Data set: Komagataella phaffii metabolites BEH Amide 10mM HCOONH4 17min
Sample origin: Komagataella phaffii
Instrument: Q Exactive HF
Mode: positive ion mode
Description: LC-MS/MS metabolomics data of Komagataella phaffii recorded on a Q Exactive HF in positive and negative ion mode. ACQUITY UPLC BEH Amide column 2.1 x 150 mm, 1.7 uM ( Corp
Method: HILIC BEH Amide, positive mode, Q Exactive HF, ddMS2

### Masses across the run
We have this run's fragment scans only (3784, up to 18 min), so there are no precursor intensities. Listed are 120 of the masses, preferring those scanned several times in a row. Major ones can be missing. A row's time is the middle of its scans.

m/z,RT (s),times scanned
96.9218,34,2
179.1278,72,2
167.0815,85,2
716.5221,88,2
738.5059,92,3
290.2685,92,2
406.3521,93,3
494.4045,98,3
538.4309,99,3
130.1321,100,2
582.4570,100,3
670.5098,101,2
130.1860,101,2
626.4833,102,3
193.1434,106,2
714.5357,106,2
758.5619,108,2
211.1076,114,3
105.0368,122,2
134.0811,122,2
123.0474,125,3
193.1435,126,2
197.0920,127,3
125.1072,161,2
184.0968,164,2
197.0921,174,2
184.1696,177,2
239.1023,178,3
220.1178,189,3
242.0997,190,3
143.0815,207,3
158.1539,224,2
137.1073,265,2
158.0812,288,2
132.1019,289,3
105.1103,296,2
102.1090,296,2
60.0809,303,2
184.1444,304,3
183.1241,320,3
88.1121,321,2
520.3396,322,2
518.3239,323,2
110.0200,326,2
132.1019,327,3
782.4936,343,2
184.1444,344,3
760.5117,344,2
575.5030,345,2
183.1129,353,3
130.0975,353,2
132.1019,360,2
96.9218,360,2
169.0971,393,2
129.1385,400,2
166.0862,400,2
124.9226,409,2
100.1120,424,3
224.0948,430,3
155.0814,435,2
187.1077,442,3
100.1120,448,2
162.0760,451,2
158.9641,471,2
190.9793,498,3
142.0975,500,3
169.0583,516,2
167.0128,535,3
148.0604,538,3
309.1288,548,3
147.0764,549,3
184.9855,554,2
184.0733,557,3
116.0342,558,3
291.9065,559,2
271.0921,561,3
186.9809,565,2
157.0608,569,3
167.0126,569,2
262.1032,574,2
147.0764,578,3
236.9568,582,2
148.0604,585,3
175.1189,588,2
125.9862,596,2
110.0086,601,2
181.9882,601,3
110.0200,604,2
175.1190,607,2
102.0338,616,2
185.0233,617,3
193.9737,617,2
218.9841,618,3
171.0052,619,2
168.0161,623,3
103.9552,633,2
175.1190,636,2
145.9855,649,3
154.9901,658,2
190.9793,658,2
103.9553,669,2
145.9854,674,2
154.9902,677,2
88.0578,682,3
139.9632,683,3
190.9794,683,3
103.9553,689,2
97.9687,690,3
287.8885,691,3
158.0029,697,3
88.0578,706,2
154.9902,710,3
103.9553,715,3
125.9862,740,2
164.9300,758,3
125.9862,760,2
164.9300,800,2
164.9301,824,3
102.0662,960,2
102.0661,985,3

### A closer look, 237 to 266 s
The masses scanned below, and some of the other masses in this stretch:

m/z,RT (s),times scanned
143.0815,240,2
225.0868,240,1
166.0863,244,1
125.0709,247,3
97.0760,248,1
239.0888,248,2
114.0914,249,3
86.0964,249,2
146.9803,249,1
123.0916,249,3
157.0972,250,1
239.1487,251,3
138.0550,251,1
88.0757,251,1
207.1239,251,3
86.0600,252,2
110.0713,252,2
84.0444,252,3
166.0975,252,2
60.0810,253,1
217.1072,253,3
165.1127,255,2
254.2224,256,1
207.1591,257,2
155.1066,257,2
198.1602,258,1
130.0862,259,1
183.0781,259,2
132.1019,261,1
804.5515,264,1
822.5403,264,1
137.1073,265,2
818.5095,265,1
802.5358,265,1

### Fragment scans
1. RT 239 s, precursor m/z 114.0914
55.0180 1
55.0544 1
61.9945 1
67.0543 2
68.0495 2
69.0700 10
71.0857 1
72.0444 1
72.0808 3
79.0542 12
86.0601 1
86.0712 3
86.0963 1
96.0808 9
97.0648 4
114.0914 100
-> Composition C6H12NO+; not identified further.
Peak formulas, by exact mass: 55.0180 C3H3O+; 55.0544 C4H7+; 67.0543 C5H7+; 68.0495 C4H6N+; 69.0700 C5H9+; 71.0857 C5H11+; 72.0444 C3H6NO+; 72.0808 C4H10N+; 79.0542 C6H7+; 86.0601 C4H8NO+; 86.0963 C5H12N+; 96.0808 C6H10N+; 97.0648 C6H9O+; 114.0914 precursor

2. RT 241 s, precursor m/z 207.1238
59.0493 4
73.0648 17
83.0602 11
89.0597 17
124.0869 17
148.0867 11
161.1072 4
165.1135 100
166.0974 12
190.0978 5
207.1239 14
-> Composition C10H15N4O+; not identified further.
Peak formulas, by exact mass: 59.0493 C3H7O+; 73.0648 C4H9O+; 83.0602 C4H7N2+; 124.0869 C6H10N3+; 148.0867 C8H10N3+; 165.1135 C8H13N4+; 166.0974 C8H12N3O+; 190.0978 C10H12N3O+; 207.1239 precursor

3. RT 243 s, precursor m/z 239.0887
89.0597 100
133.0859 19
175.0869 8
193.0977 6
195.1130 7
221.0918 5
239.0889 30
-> Tentatively Lactone G (AA-DEG), O=C1CCCCC(=O)OCCOCCO1 (C10H16O5, [M+Na]+). This ion alone may not settle the call.
Peak formulas, by exact mass: 89.0597 C4H9O2+; 133.0859 C6H13O3+; 239.0889 precursor

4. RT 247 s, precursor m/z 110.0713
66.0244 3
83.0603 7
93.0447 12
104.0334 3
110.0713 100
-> C5H8N3+; most likely C5H7N3 as [M+H]+. No structure assigned.
Peak formulas, by exact mass: 83.0603 C4H7N2+; 93.0447 C5H5N2+; 110.0713 precursor
Possible structures for C5H7N3 [M+H]+ (probability): 2,3-Diaminopyridine, Nc1cccnc1N, p=47%; 2-amino-4-methylpyrimidine, Cc1ccnc(N)n1, p=9%; 2,4-diaminopyridine, Nc1ccnc(N)c1, p=6%; not listed, p=38%

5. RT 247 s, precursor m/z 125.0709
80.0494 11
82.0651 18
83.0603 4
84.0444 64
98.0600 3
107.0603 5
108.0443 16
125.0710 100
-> Composition C6H9N2O+; not identified further.
Peak formulas, by exact mass: 80.0494 C5H6N+; 82.0651 C5H8N+; 83.0603 C4H7N2+; 84.0444 C4H6NO+; 98.0600 C5H8NO+; 107.0603 C6H7N2+; 108.0443 C6H6NO+; 125.0710 precursor

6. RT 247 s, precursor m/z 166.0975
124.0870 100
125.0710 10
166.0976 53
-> C8H12N3O+; most likely C8H11N3O as [M+H]+. No structure assigned. Likely class: Organonitrogen compounds.
Peak formulas, by exact mass: 124.0870 C6H10N3+; 125.0710 C6H9N2O+; 166.0976 precursor
Possible structures for C8H11N3O [M+H]+ (probability): N-(4,6-dimethylpyrimidin-2-yl)acetamide, CC(=O)Nc1nc(C)cc(C)n1, p=5%; N-(2,5-dimethylpyrimidin-4-yl)acetamide, CC(=O)Nc1nc(C)ncc1C (in silico), p=5%; not listed, p=90%

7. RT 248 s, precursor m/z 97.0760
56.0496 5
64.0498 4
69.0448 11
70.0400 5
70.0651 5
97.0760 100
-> Composition C5H9N2+; not identified further.
Peak formulas, by exact mass: 56.0496 C3H6N+; 69.0448 C3H5N2+; 70.0651 C4H8N+; 97.0760 precursor

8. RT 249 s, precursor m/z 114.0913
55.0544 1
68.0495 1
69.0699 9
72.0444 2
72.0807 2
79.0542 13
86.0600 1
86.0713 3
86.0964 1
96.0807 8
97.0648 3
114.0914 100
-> Composition C6H12NO+; not identified further.
Peak formulas, by exact mass: 55.0544 C4H7+; 68.0495 C4H6N+; 69.0699 C5H9+; 72.0444 C3H6NO+; 72.0807 C4H10N+; 79.0542 C6H7+; 86.0600 C4H8NO+; 86.0964 C5H12N+; 96.0807 C6H10N+; 97.0648 C6H9O+; 114.0914 precursor

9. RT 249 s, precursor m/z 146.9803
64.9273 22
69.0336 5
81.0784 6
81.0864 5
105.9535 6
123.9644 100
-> Likely magnesium adduct ion: MgC2H4N2O2Cl+.

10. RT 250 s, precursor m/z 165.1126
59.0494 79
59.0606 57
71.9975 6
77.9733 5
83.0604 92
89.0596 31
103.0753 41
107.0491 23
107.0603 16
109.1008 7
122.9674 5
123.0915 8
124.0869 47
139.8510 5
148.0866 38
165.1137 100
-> Possibly a dimer of the ion at 83.0604. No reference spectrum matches. No confident formula. Precursor loses NH3 to 148.0866. Low-mass fragments fit 148.0866 C8H10N3+, 124.0869 C6H10N3+, 123.0915 C7H11N2+, 109.1008 C8H13+, 107.0603 C6H7N2+, 103.0753 C5H11O2+, 89.0596 C4H9O2+, 83.0604 C4H7N2+, 59.0606 C2H7N2+, 59.0494 C3H7O+.

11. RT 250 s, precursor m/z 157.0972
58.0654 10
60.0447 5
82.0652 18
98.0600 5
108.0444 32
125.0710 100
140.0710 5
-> C7H13N2O2+; most likely C7H12N2O2 as [M+H]+. No structure assigned.
Peak formulas, by exact mass: 58.0654 C3H8N+; 60.0447 C2H6NO+; 82.0652 C5H8N+; 98.0600 C5H8NO+; 108.0444 C6H6NO+; 125.0710 C6H9N2O+; 140.0710 C7H10NO2+

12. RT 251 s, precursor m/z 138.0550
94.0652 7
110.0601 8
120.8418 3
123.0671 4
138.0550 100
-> Composition C7H8NO2+; not identified further.
Peak formulas, by exact mass: 94.0652 C6H8N+; 110.0601 C6H8NO+; 138.0550 precursor

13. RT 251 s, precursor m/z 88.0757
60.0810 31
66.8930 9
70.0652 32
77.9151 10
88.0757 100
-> C4H10NO+; most likely C4H9NO as [M+H]+. No structure assigned.
Peak formulas, by exact mass: 60.0810 C3H10N+; 70.0652 C4H8N+; 88.0757 precursor
Possible structures for C4H9NO [M+H]+ (probability): Morpholine, C1COCCN1, p=34%; N-methyl-N-prop-2-enylhydroxylamine, C=CCN(C)O, p=8%; 2-(1-Aziridinyl)ethanol, OCCN1CC1, p=7%; not listed, p=51%

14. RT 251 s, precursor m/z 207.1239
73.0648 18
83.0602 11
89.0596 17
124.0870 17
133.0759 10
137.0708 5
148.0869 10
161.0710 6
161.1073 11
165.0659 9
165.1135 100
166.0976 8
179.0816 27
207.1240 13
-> Composition C10H15N4O+; not identified further.
Peak formulas, by exact mass: 73.0648 C4H9O+; 83.0602 C4H7N2+; 124.0870 C6H10N3+; 133.0759 C8H9N2+; 137.0708 C7H9N2O+; 148.0869 C8H10N3+; 161.0710 C9H9N2O+; 165.1135 C8H13N4+; 166.0976 C8H12N3O+; 207.1240 precursor

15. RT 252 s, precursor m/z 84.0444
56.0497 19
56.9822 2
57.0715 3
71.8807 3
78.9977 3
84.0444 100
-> C4H6NO+; most likely C4H5NO as [M+H]+. No structure assigned.
Peak formulas, by exact mass: 56.0497 C3H6N+; 84.0444 precursor

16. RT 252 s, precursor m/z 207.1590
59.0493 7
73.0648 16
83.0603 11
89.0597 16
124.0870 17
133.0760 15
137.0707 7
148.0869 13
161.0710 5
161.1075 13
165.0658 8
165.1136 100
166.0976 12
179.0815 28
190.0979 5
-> C10H23O4+; most likely C10H22O4 as [M+H]+. No structure assigned.

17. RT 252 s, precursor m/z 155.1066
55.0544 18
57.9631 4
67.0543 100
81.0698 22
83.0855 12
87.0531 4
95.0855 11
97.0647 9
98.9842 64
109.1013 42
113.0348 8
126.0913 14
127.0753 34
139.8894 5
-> C9H15O2+; most likely C9H14O2 as [M+H]+. No structure assigned.
Peak formulas, by exact mass: 55.0544 C4H7+; 67.0543 C5H7+; 81.0698 C6H9+; 83.0855 C6H11+; 95.0855 C7H11+; 97.0647 C6H9O+; 109.1013 C8H13+; 127.0753 C7H11O2+

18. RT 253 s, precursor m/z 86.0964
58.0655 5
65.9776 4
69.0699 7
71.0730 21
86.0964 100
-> Composition C5H12N+; not identified further. Likely class: Organonitrogen compounds.
Peak formulas, by exact mass: 58.0655 C3H8N+; 69.0699 C5H9+; 86.0964 precursor
Possible structures (probability): n,n,n-trimethylethenaminium, C=C[N+](C)(C)C as [M]+, p=28%; 2-ethyl-1-methylaziridine, CCC1CN1C as [M+H]+, p=6%; not listed, p=66%

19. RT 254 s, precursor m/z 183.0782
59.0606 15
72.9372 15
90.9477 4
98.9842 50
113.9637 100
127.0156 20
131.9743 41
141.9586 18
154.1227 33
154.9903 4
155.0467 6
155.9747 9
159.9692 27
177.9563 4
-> Ion formula probably C6H16O4P+. Much of the strong signal is not assigned to this ion.

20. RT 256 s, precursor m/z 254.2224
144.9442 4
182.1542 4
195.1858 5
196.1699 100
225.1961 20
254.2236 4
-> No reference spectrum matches. Candidate ion formulas, none certain: C14H28N3O+, score 0.56. Assuming C14H28N3O+: assigned product ions: 225.1961 C13H25N2O+, 196.1699 C12H22NO+, 195.1858 C12H23N2+, 182.1542 C11H20NO+.

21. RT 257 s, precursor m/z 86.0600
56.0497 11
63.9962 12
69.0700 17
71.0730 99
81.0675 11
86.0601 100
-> C4H8NO+; most likely C4H7NO as [M+H]+. No structure assigned.

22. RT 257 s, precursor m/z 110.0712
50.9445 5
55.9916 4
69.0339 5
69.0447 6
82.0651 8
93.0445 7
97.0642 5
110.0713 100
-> Composition C5H8N3+; not identified further.

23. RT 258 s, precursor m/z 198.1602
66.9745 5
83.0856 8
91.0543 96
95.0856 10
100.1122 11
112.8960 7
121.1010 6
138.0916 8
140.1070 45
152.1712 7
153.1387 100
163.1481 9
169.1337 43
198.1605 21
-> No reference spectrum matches. Candidate ion formulas, none certain: C10H20N3O+, score 0.81. The first would be C10H19N3O as [M+H]+. Assuming C10H20N3O+: assigned ions: 169.1337 C9H17N2O+, 153.1387 C9H17N2+, 140.1070 C8H14NO+, 138.0916 C8H12NO+, 121.1010 C9H13+, 100.1122 C6H14N+, 95.0856 C7H11+, 91.0543 C7H7+, 83.0856 C6H11+. Precursor loses CH3NO to 153.1387.

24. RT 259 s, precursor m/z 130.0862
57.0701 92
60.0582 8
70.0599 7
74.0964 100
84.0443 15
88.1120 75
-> C6H12NO2+; most likely C6H11NO2 as [M+H]+. No structure assigned.
Peak formulas, by exact mass: 57.0701 C4H9+; 74.0964 C4H12N+; 84.0443 C4H6NO+

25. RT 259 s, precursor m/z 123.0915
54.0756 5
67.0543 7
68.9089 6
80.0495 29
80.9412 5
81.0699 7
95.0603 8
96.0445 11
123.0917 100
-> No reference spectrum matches. No confident formula. Precursor loses C2H4 to 95.0603. Low-mass fragments fit 95.0603 C5H7N2+, 81.0699 C6H9+, 80.0495 C5H6N+, 67.0543 C5H7+.

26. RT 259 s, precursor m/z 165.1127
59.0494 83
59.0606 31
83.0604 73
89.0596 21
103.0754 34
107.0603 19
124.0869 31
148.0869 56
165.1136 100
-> Composition C8H13N4+; not identified further. Possibly formed in the source.
Peak formulas, by exact mass: 59.0606 C2H7N2+; 83.0604 C4H7N2+; 107.0603 C6H7N2+; 124.0869 C6H10N3+; 148.0869 C8H10N3+; 165.1136 precursor

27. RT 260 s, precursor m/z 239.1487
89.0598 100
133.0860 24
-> Likely pentaethylene glycol, OCCOCCOCCOCCOCCO or a close isomer (C10H22O6, [M+H]+). Likely class: Organooxygen compounds.
Peak formulas, by exact mass: 89.0598 C4H9O2+; 133.0860 C6H13O3+
Possible structures for C10H22O6 [M+H]+ (probability): pentaethylene glycol, OCCOCCOCCOCCOCCO, p=44%; not listed, p=56%

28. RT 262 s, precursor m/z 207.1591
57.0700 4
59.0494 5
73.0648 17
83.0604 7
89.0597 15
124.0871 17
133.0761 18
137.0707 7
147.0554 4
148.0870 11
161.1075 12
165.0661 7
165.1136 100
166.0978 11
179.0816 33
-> C10H23O4+; most likely C10H22O4 as [M+H]+. No structure assigned.

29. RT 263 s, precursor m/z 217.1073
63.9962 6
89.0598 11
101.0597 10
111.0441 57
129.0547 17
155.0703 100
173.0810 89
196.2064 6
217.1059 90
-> Tentatively Lactone G (AA-DEG), O=C1CCCCC(=O)OCCOCCO1 or a related isomer (C10H16O5, [M+H]+).
Peak formulas, by exact mass: 89.0598 C4H9O2+; 101.0597 C5H9O2+; 111.0441 C6H7O2+; 129.0547 C6H9O3+; 155.0703 C8H11O3+; 173.0810 C8H13O4+; 217.1059 precursor
Possible structures for C10H16O5 [M+H]+ (probability): Lactone G (AA-DEG), O=C1CCCCC(=O)OCCOCCO1, p=30%; not listed, p=70%

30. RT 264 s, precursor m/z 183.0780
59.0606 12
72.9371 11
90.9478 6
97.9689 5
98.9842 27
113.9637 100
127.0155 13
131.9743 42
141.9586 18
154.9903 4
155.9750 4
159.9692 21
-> Ion formula probably C6H16O4P+. Much of the strong signal is not assigned to this ion.

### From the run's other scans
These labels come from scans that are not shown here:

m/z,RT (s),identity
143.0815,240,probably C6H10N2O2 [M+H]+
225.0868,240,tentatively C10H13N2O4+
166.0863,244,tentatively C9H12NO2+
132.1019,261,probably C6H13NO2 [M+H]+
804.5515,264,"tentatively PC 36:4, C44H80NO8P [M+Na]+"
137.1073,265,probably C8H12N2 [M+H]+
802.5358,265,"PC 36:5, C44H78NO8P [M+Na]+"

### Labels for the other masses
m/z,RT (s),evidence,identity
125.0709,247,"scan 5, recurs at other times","C6H9N2O+ (perhaps background, or a peak's tail)"
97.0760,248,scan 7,C5H9N2+
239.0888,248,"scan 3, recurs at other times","tentatively Lactone G (AA-DEG), C10H16O5 [M+Na]+, usually a lab contaminant (perhaps background, or a peak's tail)"
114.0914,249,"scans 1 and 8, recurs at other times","C6H12NO+ (perhaps background, or a peak's tail)"
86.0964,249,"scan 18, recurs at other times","C5H12N+ (perhaps background, or a peak's tail)"
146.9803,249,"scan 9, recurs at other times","probably a magnesium adduct ion (perhaps background, or a peak's tail)"
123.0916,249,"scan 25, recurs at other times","unknown (perhaps background, or a peak's tail)"
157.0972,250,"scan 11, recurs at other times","probably C7H12N2O2 [M+H]+ (perhaps background, or a peak's tail)"
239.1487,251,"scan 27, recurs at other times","likely pentaethylene glycol or an isomer, C10H22O6 [M+H]+, usually a lab contaminant (perhaps background, or a peak's tail)"
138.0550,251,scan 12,C7H8NO2+
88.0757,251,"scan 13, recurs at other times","probably C4H9NO [M+H]+ (perhaps background, or a peak's tail)"
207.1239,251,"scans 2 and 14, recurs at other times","C10H15N4O+ (perhaps background, or a peak's tail)"
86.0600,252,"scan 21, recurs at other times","probably C4H7NO [M+H]+ (perhaps background, or a peak's tail)"
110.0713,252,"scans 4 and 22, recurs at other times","probably C5H7N3 [M+H]+ (perhaps background, or a peak's tail)"
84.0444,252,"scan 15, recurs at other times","probably C4H5NO [M+H]+ (perhaps background, or a peak's tail)"
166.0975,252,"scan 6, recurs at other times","probably C8H11N3O [M+H]+ (perhaps background, or a peak's tail)"
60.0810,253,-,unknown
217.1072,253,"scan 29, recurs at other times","tentatively Lactone G (AA-DEG) or an isomer, C10H16O5 [M+H]+, usually a lab contaminant (perhaps background, or a peak's tail)"
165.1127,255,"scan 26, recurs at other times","probably C8H13N4+ (perhaps background, or a peak's tail)"
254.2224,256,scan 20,unknown
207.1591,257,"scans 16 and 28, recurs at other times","probably C10H22O4 [M+H]+ (perhaps background, or a peak's tail)"
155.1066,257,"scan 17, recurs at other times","probably C9H14O2 [M+H]+ (perhaps background, or a peak's tail)"
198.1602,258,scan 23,unknown
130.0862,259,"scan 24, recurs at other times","probably C6H11NO2 [M+H]+ (perhaps background, or a peak's tail)"
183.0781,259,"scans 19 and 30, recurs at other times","tentatively C6H16O4P+ (the spectrum may be mixed) (perhaps background, or a peak's tail)"
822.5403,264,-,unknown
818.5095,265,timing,probably [M+K]+ of the molecule that gives 802.5358 (PC 36:5)

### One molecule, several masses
- At 265 s, 2 masses probably come from one molecule, PC 36:5 (C44H78NO8P): 802.5358 [M+Na]+ and 818.5095 [M+K]+.